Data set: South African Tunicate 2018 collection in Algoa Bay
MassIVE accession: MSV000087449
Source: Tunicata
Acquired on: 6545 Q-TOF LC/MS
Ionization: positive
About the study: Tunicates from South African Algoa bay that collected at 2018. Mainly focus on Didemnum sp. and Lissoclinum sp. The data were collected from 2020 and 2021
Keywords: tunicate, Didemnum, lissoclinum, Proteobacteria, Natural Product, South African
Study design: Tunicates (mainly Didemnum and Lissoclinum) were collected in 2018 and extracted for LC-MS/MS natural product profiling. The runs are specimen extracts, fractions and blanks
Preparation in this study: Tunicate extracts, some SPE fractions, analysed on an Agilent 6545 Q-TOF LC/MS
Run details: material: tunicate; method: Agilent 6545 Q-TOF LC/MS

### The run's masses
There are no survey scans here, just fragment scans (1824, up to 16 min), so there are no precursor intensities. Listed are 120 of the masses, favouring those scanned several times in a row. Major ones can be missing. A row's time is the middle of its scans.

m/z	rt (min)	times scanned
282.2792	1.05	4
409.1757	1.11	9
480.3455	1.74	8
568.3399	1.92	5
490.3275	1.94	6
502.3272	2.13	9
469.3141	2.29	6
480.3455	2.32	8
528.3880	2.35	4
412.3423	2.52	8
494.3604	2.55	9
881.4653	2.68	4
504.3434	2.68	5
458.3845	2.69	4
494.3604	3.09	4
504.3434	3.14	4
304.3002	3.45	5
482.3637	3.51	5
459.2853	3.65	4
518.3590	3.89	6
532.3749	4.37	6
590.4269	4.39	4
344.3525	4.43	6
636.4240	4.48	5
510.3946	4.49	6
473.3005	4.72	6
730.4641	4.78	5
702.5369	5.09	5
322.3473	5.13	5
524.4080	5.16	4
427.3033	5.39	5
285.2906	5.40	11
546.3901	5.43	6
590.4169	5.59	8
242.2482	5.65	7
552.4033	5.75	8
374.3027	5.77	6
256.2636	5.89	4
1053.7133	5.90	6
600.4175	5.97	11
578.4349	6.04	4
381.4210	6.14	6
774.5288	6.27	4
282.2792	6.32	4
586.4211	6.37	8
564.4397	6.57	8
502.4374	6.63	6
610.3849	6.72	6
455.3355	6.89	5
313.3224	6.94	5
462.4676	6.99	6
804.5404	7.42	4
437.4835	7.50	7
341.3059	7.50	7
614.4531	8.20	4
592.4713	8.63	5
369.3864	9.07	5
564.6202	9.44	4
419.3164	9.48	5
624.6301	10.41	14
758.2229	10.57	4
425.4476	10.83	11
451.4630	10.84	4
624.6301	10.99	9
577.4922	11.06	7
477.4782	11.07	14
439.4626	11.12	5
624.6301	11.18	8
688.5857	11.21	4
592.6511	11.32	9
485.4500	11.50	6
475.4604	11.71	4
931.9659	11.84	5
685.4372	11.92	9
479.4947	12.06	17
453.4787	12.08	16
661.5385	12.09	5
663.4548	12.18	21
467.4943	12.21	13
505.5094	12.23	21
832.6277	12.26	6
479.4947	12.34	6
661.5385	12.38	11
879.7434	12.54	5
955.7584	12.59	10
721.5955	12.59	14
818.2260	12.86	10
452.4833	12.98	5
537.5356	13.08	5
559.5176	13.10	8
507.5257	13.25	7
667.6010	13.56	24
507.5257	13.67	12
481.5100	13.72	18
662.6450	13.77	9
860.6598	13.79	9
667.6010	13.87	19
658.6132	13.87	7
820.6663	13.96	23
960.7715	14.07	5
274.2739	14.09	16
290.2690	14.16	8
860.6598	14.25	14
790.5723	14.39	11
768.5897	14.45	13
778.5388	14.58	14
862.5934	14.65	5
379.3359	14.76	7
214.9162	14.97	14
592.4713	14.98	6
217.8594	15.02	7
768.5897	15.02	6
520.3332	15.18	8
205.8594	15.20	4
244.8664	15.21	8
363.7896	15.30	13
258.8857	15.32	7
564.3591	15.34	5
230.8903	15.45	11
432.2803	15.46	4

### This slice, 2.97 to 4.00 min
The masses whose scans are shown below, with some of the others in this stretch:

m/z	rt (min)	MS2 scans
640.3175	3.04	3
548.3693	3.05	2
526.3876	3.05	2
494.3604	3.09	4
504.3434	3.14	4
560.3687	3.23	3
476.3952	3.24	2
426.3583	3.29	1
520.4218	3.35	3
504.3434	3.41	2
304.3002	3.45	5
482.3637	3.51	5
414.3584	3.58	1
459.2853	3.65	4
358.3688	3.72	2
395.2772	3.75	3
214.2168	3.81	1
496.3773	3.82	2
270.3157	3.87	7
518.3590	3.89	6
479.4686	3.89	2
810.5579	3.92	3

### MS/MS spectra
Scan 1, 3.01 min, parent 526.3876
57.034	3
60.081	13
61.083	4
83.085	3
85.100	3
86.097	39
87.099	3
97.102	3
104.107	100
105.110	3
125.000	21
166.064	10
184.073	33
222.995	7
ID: Composition C26H57NO7P+; not identified further.
Peak formulas, by exact mass: 125.000 = C2H6O4P+ | 104.107 = C5H14NO+ | 86.097 = C5H12N+ | 60.081 = C3H10N+

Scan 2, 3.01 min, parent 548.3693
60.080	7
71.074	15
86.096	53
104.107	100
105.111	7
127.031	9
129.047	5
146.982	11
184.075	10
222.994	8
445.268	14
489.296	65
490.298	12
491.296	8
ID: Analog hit: LPC O-18:0 | [M+Na]+ | delta +15.9949 | +O. Ion C26H56NNaO7P+, neutral C26H56NO7P. The link is tentative.
Peak formulas, by exact mass: 489.296 = C23H47NaO7P+ loss of C3H9N | 146.982 = C2H5NaO4P+ | 104.107 = C5H14NO+ | 86.096 = C5H12N+ | 60.080 = C3H10N+

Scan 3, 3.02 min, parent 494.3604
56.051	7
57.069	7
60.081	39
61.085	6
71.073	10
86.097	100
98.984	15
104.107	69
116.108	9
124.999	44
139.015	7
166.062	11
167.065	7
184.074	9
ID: [M+H]+ of LPC O-17:1, C25H52NO6P.
Peak formulas, by exact mass: 166.062 = C5H13NO3P+ | 139.015 = C3H8O4P+ | 124.999 = C2H6O4P+ | 116.108 = C6H14NO+ | 104.107 = C5H14NO+ | 98.984 = H4O4P+ | 86.097 = C5H12N+ | 60.081 = C3H10N+ | 57.069 = C4H9+

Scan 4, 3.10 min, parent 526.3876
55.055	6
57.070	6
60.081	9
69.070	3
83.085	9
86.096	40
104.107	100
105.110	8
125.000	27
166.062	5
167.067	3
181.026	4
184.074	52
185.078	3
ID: Appears at about the same time as scan 2, and together they fit one molecule, C26H56NO7P, as [M+Na]+ there and [M+H]+ here. That would make the ion C26H57NO7P+.
Peak formulas, by exact mass: 166.062 = C5H13NO3P+ | 125.000 = C2H6O4P+ | 104.107 = C5H14NO+ | 86.096 = C5H12N+ | 83.085 = C6H11+ | 60.081 = C3H10N+ | 57.070 = C4H9+ | 55.055 = C4H7+

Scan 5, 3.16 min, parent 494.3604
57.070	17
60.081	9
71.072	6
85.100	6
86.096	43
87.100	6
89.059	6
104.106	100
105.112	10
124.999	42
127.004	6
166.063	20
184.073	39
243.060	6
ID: [M+H]+ of LPC O-17:1, C25H52NO6P.
Peak formulas, by exact mass: 166.063 = C5H13NO3P+ | 124.999 = C2H6O4P+ | 104.106 = C5H14NO+ | 86.096 = C5H12N+ | 85.100 = C6H13+ | 60.081 = C3H10N+ | 57.070 = C4H9+

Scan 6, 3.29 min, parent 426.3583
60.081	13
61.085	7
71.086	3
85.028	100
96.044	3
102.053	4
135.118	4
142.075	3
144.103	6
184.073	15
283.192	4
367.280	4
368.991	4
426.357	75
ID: Composition C25H48NO4+; not identified further. Likely class: Fatty Acyls.
Peak formulas, by exact mass: 426.357 = C25H48NO4+ (precursor) | 85.028 = C4H5O2+ | 60.081 = C3H10N+

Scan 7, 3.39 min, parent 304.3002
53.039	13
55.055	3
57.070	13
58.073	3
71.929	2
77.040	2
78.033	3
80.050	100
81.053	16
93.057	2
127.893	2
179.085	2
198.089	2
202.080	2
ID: Composition C21H38N+; not identified further.
Peak formulas, by exact mass: 80.050 = C5H6N+ | 57.070 = C4H9+ | 53.039 = C4H5+

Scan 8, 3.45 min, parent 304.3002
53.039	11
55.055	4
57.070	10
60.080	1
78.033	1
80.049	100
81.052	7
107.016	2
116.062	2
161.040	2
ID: Composition C21H38N+; not identified further.
Peak formulas, by exact mass: 80.049 = C5H6N+ | 57.070 = C4H9+ | 53.039 = C4H5+

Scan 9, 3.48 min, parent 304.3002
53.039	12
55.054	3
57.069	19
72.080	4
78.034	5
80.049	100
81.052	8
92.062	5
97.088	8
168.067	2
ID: [M]+ of C21H38N: Cetylpyridinium, CCCCCCCCCCCCCCCC[n+]1ccccc1, or an isomer much like it.
Peak formulas, by exact mass: 80.049 = C5H6N+ | 78.034 = C5H4N+ | 72.080 = C4H10N+ | 53.039 = C4H5+

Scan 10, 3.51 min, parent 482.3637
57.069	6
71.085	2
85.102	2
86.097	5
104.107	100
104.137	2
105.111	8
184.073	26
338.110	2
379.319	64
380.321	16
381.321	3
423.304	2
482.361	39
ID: Tentative: LPC O-16:0 (C24H52NO6P, [M+H]+).
Peak formulas, by exact mass: 482.361 = C24H53NO6P+ (precursor) | 104.107 = C5H14NO+ | 86.097 = C5H12N+ | 85.102 = C6H13+ | 71.085 = C5H11+ | 57.069 = C4H9+

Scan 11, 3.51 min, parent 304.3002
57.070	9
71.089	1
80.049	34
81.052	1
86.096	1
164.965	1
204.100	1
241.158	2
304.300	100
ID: [M]+ of C21H38N: Cetylpyridinium, CCCCCCCCCCCCCCCC[n+]1ccccc1, or an isomer much like it. Likely class: Pyridines and derivatives.
Peak formulas, by exact mass: 304.300 = C21H38N+ (precursor) | 80.049 = C5H6N+ | 57.070 = C4H9+

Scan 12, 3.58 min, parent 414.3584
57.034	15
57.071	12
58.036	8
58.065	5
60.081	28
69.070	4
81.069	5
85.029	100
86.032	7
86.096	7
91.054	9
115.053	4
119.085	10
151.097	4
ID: Composition C24H48NO4+; not identified further.
Peak formulas, by exact mass: 119.085 = C9H11+ | 91.054 = C7H7+ | 86.096 = C5H12N+ | 85.029 = C4H5O2+ | 81.069 = C6H9+ | 69.070 = C5H9+ | 60.081 = C3H10N+ | 58.065 = C3H8N+ | 57.034 = C3H5O+

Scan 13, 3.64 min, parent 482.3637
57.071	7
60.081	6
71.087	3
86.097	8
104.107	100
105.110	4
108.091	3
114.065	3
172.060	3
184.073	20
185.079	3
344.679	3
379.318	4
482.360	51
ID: Level 3: C24H52NO6P | [M+H]+ | LPC O-16:0 or isomer.
Peak formulas, by exact mass: 482.360 = C24H53NO6P+ (precursor) | 104.107 = C5H14NO+ | 86.097 = C5H12N+ | 60.081 = C3H10N+

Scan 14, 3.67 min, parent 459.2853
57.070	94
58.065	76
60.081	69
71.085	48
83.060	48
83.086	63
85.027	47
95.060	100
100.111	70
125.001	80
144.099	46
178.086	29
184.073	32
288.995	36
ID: By mass alone: 95.060 C5H7N2+, 83.086 C6H11+, 83.060 C4H7N2+, 71.085 C5H11+, 60.081 C3H10N+, 58.065 C3H8N+, 57.070 C4H9+. No confident formula. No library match.

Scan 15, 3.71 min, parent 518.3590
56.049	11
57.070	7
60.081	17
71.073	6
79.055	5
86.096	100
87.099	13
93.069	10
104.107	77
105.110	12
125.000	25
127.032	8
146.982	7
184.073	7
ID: Tentatively the lipid LPC O-17:0 (C25H54NO6P, [M+Na]+).
Peak formulas, by exact mass: 146.982 = C2H5NaO4P+ | 104.107 = C5H14NO+ | 86.096 = C5H12N+ | 79.055 = C6H7+ | 60.081 = C3H10N+ | 57.070 = C4H9+ | 56.049 = C3H6N+

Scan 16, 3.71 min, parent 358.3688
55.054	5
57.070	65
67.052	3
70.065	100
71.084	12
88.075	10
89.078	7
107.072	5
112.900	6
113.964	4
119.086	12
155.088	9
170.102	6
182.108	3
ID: Likely formula C22H47NO2 ([M+H]+, ion C22H48NO2+). Likely class: Organonitrogen compounds.
Ranked candidates for C22H47NO2 [M+H]+: Stearyldiethanolamine, CCCCCCCCCCCCCCCCCCN(CCO)CCO, p=18% | CC(CCOCCNCCOCCC(C)CC(C)(C)C)CC(C)(C)C, p=3% | other, p=79%
Peak formulas, by exact mass: 88.075 = C4H10NO+ | 70.065 = C4H8N+ | 57.070 = C4H9+ | 55.054 = C4H7+

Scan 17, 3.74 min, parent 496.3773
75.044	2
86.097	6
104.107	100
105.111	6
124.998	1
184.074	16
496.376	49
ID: Elutes with scan 15, and the two masses fit one molecule, C25H54NO6P, as [M+Na]+ there and [M+H]+ here. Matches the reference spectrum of LPC O-17:0: C25H54NO6P, ion [M+H]+.
Peak formulas, by exact mass: 496.376 = C25H55NO6P+ (precursor) | 104.107 = C5H14NO+ | 86.097 = C5H12N+ | 75.044 = C3H7O2+

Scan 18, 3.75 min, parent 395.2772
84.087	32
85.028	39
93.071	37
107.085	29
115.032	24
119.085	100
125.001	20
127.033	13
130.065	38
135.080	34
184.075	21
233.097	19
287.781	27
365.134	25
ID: By mass alone: 135.080 C9H11O+, 130.065 C9H8N+, 119.085 C9H11+, 107.085 C8H11+, 85.028 C4H5O2+. No confident formula. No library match.

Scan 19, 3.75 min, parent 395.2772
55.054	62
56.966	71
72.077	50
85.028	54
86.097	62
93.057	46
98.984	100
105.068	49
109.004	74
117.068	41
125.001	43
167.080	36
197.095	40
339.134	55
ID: By mass alone: 86.097 C5H12N+, 55.054 C4H7+. No confident formula. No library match.

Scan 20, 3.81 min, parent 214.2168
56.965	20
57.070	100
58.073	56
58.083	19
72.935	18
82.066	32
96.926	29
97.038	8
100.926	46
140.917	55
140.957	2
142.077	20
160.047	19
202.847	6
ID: Likely formula C13H27NO ([M+H]+, ion C13H28NO+). Much of the strong signal is not assigned to this ion.

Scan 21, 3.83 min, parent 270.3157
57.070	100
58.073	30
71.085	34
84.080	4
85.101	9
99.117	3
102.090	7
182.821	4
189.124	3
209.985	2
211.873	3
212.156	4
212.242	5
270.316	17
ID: Composition C18H40N+; not identified further. Likely class: Organonitrogen compounds. A better scan would help confirm this.
Peak formulas, by exact mass: 270.316 = C18H40N+ (precursor) | 85.101 = C6H13+ | 71.085 = C5H11+ | 57.070 = C4H9+

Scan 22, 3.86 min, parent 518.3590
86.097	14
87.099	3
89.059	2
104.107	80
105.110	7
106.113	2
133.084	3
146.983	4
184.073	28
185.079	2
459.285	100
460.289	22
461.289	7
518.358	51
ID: Elutes with scan 17, and together they fit one molecule, C25H54NO6P, as [M+H]+ there and [M+Na]+ here. Likely the lipid LPC O-17:0 (C25H54NO6P, [M+Na]+).
Peak formulas, by exact mass: 518.358 = C25H54NNaO6P+ (precursor) | 459.285 = C22H45NaO6P+ loss of C3H9N | 146.983 = C4H4O4P+ | 104.107 = C5H14NO+ | 86.097 = C5H12N+

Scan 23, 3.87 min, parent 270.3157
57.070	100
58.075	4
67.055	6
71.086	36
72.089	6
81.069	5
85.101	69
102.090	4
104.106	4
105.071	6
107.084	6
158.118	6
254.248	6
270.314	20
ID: Composition C18H40N+; not identified further.
Peak formulas, by exact mass: 270.314 = C18H40N+ (precursor) | 85.101 = C6H13+ | 71.086 = C5H11+ | 57.070 = C4H9+

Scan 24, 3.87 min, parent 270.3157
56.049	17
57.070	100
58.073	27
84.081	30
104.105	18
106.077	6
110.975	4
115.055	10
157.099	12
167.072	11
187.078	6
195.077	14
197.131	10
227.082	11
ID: Composition C18H40N+; not identified further.

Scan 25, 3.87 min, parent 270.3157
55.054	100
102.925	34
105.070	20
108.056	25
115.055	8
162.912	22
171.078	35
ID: Composition C18H40N+; not identified further.

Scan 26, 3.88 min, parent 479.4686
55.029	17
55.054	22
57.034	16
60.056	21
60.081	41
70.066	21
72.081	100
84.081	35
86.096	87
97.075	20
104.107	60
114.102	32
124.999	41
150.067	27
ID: By mass alone: 104.107 C5H14NO+, 86.096 C5H12N+, 84.081 C5H10N+, 72.081 C4H10N+, 60.081 C3H10N+, 57.034 C3H5O+, 55.054 C4H7+, 55.029 C2H3N2+. No confident formula. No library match.

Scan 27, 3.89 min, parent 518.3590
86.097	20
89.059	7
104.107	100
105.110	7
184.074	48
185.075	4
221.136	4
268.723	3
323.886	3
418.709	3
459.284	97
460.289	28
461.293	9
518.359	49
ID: Elutes with scan 17, and together they fit one molecule, C25H54NO6P, as [M+H]+ there and [M+Na]+ here. Likely the lipid LPC O-17:0 (C25H54NO6P, [M+Na]+).
Peak formulas, by exact mass: 518.359 = C25H54NNaO6P+ (precursor) | 459.284 = C22H45NaO6P+ loss of C3H9N | 104.107 = C5H14NO+ | 86.097 = C5H12N+

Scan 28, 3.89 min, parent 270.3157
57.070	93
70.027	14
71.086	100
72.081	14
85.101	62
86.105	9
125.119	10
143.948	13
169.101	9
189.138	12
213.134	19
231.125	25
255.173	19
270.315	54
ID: Composition C18H40N+; not identified further. Likely class: Organonitrogen compounds. A better scan would help confirm this.
Peak formulas, by exact mass: 270.315 = C18H40N+ (precursor) | 85.101 = C6H13+ | 72.081 = C4H10N+ | 71.086 = C5H11+ | 57.070 = C4H9+

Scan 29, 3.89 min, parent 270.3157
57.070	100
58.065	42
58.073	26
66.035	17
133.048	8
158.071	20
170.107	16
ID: Composition C18H40N+; not identified further.
Peak formulas, by exact mass: 58.065 = C3H8N+ | 57.070 = C4H9+

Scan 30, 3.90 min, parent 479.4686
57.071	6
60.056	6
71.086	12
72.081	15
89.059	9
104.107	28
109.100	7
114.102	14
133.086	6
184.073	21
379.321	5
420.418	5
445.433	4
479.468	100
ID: By mass alone: 133.086 C6H13O3+, 114.102 C5H12N3+, 104.107 C5H14NO+, 89.059 C4H9O2+, 72.081 C4H10N+. No confident formula. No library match.

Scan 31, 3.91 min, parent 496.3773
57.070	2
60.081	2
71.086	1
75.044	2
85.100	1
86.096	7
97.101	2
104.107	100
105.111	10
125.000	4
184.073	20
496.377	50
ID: This mass peaks at the same time as that of scan 15, and together they fit one molecule, C25H54NO6P, as [M+Na]+ there and [M+H]+ here. Likely the lipid LPC O-17:0 (C25H54NO6P, [M+H]+).
Peak formulas, by exact mass: 496.377 = C25H55NO6P+ (precursor) | 104.107 = C5H14NO+ | 86.096 = C5H12N+

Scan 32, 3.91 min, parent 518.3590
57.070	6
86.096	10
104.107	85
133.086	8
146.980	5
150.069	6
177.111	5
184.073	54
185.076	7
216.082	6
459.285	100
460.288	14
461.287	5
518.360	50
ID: Comes out with scan 17, and the two masses fit one molecule, C25H54NO6P, as [M+H]+ there and [M+Na]+ here. Tentatively the lipid LPC O-17:0 (C25H54NO6P, [M+Na]+).
Peak formulas, by exact mass: 518.360 = C25H54NNaO6P+ (precursor) | 459.285 = C22H45NaO6P+ loss of C3H9N | 104.107 = C5H14NO+ | 86.096 = C5H12N+ | 57.070 = C4H9+

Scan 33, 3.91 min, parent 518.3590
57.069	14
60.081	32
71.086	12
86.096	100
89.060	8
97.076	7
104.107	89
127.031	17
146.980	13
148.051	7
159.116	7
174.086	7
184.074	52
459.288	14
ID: Elutes with scan 17, and together they fit one molecule, C25H54NO6P, as [M+H]+ there and [M+Na]+ here. Tentatively the lipid LPC O-17:0 (C25H54NO6P, [M+Na]+).
Peak formulas, by exact mass: 159.116 = C12H15+ | 104.107 = C5H14NO+ | 86.096 = C5H12N+ | 71.086 = C5H11+ | 60.081 = C3H10N+

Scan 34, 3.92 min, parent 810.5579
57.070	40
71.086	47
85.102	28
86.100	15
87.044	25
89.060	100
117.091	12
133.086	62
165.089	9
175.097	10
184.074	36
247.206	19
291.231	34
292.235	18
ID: By mass alone: 117.091 C6H13O2+, 89.060 C4H9O2+, 87.044 C4H7O2+, 85.102 C6H13+, 71.086 C5H11+, 57.070 C4H9+. No confident formula. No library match.

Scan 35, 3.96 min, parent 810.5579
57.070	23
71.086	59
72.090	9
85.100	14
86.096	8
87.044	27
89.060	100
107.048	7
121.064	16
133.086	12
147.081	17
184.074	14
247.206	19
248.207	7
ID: Tentatively CCCCCCCCCc1ccc(OCCOCCOCCOCCOCCOCCOCCOCCOCCOCCOCCOCCOCCO)cc1 or a related isomer (C41H76O14, [M+NH4]+).
Ranked candidates for C41H76O14 [M+NH4]+: CCCCCCCCCc1ccc(OCCOCCOCCOCCOCCOCCOCCOCCOCCOCCOCCOCCOCCO)cc1, p=36% | other, p=64%
Peak formulas, by exact mass: 247.206 = C17H27O+ | 147.081 = C10H11O+ | 133.086 = C6H13O3+ | 121.064 = C8H9O+ | 107.048 = C7H7O+ | 89.060 = C4H9O2+ | 87.044 = C4H7O2+ | 85.100 = C6H13+ | 71.086 = C5H11+ | 57.070 = C4H9+

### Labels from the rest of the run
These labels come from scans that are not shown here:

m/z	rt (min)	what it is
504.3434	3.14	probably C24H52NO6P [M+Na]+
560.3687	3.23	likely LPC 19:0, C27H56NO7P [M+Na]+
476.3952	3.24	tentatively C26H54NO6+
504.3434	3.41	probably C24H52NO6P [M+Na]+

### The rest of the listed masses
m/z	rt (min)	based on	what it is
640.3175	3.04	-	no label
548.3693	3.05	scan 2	probably C26H56NO7P [M+Na]+
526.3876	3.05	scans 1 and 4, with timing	probably [M+H]+ of the molecule that gives 548.3693 (C26H56NO7P)
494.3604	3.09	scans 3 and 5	LPC O-17:1, C25H52NO6P [M+H]+
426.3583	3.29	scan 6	C25H48NO4+
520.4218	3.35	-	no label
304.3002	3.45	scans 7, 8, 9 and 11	Cetylpyridinium or an isomer, C21H38N [M]+, usually a lab contaminant
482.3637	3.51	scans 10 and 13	tentatively LPC O-16:0 or an isomer, C24H52NO6P [M+H]+
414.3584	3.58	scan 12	C24H48NO4+
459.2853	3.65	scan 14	no label
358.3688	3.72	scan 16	probably C22H47NO2 [M+H]+
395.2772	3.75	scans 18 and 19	no label
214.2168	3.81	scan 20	probably C13H27NO [M+H]+ (the spectrum may be mixed)
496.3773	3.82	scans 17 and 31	putatively LPC O-17:0, C25H54NO6P [M+H]+
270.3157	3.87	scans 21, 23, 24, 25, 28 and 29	probably C18H40N+
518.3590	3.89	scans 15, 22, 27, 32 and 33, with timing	probably [M+Na]+ of the molecule that gives 496.3773 (putatively LPC O-17:0)
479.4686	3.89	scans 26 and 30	no label
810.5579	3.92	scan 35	tentatively CCCCCCCCCc1ccc(OCCOCCOCCOCCOCCOCCOCCOCCOCCOCCOCCOCCOCCO)cc1 or an isomer, C41H76O14 [M+NH4]+, usually a lab contaminant

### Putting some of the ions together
- At 3.05 min, 2 masses probably come from one molecule, C26H56NO7P: 548.3693 [M+Na]+ and 526.3876 [M+H]+.
- At 3.82 min, 2 masses probably come from one molecule, putatively LPC O-17:0 (C25H54NO6P): 496.3773 [M+H]+ and 518.3590 [M+Na]+.